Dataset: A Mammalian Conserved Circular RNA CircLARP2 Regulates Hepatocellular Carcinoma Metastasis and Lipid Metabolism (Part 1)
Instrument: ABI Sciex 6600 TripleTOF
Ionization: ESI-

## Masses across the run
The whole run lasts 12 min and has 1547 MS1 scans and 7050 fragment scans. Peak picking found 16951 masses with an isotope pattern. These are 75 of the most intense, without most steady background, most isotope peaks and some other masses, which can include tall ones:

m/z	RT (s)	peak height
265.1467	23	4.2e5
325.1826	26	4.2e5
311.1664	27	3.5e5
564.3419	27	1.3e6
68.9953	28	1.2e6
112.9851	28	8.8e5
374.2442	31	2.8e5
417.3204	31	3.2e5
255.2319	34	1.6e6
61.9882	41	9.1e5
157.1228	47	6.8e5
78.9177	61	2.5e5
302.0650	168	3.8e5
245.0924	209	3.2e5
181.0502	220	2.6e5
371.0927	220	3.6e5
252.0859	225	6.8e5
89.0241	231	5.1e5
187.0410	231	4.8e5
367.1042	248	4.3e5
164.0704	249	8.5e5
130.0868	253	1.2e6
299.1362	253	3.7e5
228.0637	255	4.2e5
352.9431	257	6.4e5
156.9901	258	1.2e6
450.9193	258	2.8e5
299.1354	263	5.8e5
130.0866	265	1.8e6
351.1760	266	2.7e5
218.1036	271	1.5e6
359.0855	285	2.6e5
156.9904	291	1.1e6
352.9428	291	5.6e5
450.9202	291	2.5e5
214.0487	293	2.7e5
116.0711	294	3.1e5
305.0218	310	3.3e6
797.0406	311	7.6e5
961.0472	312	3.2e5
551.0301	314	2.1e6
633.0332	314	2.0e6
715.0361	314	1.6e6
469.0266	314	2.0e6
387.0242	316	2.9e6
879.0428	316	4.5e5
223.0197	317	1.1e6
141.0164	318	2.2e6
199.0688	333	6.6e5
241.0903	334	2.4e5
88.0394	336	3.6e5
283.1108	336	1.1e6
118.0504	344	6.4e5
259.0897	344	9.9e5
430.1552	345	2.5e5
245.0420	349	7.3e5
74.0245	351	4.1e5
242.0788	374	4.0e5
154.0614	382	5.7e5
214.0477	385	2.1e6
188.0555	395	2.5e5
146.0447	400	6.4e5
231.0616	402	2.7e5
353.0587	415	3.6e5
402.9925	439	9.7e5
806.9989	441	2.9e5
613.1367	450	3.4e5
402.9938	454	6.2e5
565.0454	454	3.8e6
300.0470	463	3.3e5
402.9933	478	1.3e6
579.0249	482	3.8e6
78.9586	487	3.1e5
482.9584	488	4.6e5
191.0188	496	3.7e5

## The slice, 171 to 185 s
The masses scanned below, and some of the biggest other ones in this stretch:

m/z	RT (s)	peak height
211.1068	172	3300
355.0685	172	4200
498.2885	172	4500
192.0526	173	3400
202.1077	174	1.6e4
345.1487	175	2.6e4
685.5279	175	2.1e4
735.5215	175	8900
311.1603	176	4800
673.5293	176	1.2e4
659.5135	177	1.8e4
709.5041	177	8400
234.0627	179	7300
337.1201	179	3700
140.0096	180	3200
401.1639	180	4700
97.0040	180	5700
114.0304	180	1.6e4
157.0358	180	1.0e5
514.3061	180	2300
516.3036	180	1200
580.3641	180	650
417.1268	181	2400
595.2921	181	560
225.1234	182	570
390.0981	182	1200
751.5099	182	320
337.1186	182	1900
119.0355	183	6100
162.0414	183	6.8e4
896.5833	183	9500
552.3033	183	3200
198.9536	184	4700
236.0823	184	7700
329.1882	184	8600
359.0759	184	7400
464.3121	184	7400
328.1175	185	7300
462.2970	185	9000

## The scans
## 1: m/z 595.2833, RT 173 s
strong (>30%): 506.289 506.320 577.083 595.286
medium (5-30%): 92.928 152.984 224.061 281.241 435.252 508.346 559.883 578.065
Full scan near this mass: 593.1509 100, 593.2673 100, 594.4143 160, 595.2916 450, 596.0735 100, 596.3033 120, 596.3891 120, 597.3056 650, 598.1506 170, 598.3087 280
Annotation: Best ion formula, uncertain: C27H48O12P-. A better scan would help confirm this.

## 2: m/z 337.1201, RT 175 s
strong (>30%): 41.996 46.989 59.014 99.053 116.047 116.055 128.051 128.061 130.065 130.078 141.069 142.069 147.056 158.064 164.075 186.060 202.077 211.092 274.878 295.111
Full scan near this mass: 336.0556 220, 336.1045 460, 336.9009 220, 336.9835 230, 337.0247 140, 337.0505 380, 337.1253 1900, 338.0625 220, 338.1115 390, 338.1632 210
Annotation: Best ion formula, uncertain: C19H17N2O4-. Some main peaks are unassigned, so the spectrum may be mixed.

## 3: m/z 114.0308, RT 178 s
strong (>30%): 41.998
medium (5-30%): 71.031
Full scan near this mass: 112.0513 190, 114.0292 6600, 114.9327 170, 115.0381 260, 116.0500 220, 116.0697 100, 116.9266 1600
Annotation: Ion formula C3H4N3O2-; adduct and structure open. A better scan would help confirm this.
Ranked candidates for C3H5N3O2 [M-H]-: 1-Aminohydantoin, NN1CC(=O)NC1=O: 0.14; not listed: 0.86
Peak assignments: 41.998 CNO- (C2H4N2O lost)

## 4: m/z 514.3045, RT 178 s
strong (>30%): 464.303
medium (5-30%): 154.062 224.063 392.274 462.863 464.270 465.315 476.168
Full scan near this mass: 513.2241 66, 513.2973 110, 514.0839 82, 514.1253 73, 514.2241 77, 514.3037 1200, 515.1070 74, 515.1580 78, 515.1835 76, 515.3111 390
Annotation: Best ion formula, uncertain: C24H50ClNO6P-. A better scan would help confirm this.

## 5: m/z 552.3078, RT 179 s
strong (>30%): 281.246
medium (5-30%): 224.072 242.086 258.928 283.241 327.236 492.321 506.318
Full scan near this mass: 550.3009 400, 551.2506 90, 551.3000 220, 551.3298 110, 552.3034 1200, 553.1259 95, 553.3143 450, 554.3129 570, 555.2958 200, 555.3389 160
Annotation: C29H47NO7P-; most likely C29H48NO7P as [M-H]-. No structure assigned. A better scan would help confirm this.
Ranked candidates for C29H48NO7P [M-H]-: CCC=CCC=CCC=CCC=CCC=CCC=CCCC(=O)OCC(O)COP(=O)(O)OCCN(C)C (in silico): 0.12; not listed: 0.88
Peak assignments: 283.241 C21H31-; 281.246 C18H33O2-; 224.072 C14H10NO2-

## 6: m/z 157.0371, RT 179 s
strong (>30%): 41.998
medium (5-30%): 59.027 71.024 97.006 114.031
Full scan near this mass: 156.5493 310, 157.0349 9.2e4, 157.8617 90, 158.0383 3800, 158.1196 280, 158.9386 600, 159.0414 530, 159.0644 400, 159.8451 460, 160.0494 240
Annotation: Neutral formula C4H6N4O3 ([M-H]-); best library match Allantoin, SMILES NC(=O)NC1NC(=O)NC1=O.
Peak assignments: 114.031 C3H4N3O2- (HNCO lost); 97.006 C3HN2O2- (CH4N2O lost); 71.024 C2H3N2O- (C2H2N2O2 lost); 41.998 CNO- cyanate

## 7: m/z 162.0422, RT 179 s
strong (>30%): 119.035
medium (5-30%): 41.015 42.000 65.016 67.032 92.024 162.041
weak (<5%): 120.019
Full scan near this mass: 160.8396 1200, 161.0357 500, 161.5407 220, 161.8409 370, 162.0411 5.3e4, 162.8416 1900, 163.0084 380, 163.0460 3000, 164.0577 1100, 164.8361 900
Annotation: [M-H]-, C6H5N5O, N=c1nc(O)c2nccnc2[nH]1, Pterin [level 2].
Peak assignments: 162.041 C6H4N5O- precursor; 92.024 C4H2N3- (C2H2N2O lost); 65.016 C3HN2- (C3H3N3O lost)

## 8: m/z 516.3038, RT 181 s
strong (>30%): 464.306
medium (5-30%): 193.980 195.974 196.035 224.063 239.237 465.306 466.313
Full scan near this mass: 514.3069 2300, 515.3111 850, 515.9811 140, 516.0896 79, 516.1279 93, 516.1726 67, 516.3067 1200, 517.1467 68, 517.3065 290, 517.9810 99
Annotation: Best ion formula, uncertain: C24H50ClNO6P-. The selected precursor is its M+2 isotope peak.

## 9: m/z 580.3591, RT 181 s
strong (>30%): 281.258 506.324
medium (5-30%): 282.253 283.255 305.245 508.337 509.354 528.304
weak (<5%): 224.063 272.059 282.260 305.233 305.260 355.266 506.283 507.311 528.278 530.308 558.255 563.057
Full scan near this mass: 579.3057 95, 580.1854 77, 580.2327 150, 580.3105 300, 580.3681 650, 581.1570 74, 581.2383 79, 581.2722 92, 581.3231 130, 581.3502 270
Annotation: A weak lead: LPC 18:1, C26H52NO7P, [M+CH3COO]-. A better scan would help confirm this.
Peak assignments: 508.337 C25H51NO7P- (C3H4O2 lost); 507.311 C25H48O8P- (C3H7NO lost); 506.324 C25H49NO7P- (C3H6O2 lost); 305.233 C16H33O5-

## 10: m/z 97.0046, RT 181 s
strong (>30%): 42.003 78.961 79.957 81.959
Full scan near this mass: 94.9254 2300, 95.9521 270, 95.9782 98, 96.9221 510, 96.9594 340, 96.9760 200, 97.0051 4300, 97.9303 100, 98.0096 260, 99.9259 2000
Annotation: Likely inorganic or metal-containing ion.

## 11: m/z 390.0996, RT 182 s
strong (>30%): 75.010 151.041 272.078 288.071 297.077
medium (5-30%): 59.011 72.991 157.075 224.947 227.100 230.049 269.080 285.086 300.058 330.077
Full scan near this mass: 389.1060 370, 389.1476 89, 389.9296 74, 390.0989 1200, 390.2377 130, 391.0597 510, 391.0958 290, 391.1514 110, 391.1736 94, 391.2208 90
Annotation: Losses from the precursor: C2H4O2 to 330.077. Small ions: 75.010 C2H3O3-. Candidate ion formulas, none certain: C14H20N3O8S- 0.08. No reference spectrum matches.

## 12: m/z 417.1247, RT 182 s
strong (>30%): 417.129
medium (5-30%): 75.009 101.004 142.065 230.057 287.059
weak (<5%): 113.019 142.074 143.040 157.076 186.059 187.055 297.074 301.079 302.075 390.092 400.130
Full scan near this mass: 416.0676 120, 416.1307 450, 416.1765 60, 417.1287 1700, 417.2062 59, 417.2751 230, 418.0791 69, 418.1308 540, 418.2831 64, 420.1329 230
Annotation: Small ions: 75.009 C2H3O3-. Candidate ion formulas, none certain: C19H21N4O5S- 0.10. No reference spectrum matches.

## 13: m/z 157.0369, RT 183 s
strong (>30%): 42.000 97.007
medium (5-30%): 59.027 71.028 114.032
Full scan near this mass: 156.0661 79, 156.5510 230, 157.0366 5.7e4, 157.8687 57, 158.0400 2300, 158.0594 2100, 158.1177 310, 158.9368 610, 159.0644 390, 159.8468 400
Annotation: Ion formula C4H5N4O3-; adduct and structure open. A better scan would help confirm this. Some main peaks are unassigned, so the spectrum may be mixed.

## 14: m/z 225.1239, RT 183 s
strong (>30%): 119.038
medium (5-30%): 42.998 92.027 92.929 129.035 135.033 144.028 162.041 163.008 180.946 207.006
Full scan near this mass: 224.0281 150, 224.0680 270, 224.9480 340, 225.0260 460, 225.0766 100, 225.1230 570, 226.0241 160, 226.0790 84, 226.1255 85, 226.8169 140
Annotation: Candidate ion formulas, none certain: C11H17N2O3- 0.46. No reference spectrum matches. The spectrum may be mixed.

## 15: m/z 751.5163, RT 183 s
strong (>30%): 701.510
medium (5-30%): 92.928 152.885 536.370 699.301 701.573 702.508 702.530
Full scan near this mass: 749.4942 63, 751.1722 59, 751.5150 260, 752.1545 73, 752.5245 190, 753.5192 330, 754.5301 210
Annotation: Candidate ion formulas, none certain: C39H77ClN2O7P- 0.11. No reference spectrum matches. The spectrum may be mixed.

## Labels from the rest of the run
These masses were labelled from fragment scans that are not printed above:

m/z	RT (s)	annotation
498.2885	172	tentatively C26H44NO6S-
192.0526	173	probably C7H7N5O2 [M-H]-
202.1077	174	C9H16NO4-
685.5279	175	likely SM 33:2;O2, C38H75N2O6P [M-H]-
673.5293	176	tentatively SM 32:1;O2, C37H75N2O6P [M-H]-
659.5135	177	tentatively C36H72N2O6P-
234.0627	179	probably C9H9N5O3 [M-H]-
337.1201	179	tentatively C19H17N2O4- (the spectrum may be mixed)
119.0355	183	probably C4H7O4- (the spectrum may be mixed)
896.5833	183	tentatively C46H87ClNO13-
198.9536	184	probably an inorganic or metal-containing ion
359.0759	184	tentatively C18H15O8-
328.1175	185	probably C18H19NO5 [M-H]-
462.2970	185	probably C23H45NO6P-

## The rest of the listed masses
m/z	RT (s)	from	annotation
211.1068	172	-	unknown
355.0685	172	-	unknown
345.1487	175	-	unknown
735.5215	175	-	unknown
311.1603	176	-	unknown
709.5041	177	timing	probably [M+Cl]- of the molecule that gives 673.5293 (tentatively SM 32:1;O2)
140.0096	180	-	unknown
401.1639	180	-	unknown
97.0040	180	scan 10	probably an inorganic or metal-containing ion
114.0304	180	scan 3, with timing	C3H4N3O2-, probably an in-source fragment of the molecule that gives 157.0358 (putatively Allantoin)
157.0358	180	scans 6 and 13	putatively Allantoin, C4H6N4O3 [M-H]-
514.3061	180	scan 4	tentatively C24H50ClNO6P-
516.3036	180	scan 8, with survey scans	probably an isotope peak of 514.3061
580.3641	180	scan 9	tentatively LPC 18:1, C26H52NO7P [M+CH3COO]-
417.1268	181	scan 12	unknown
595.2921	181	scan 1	tentatively C27H48O12P-
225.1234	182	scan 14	unknown
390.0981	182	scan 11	unknown
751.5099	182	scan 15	unknown
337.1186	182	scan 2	tentatively C19H17N2O4- (the spectrum may be mixed)
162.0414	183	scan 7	putatively Pterin, C6H5N5O [M-H]-
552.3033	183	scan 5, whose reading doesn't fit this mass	unknown
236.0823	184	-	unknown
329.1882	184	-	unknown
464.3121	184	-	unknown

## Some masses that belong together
- At 176 s, 2 masses probably come from one molecule, tentatively SM 32:1;O2 (C37H75N2O6P): 673.5293 [M-H]- and 709.5041 [M+Cl]-.
- At 180 s, 2 masses probably come from one molecule, putatively Allantoin (C4H6N4O3): 157.0358 [M-H]- and 114.0304 fragment.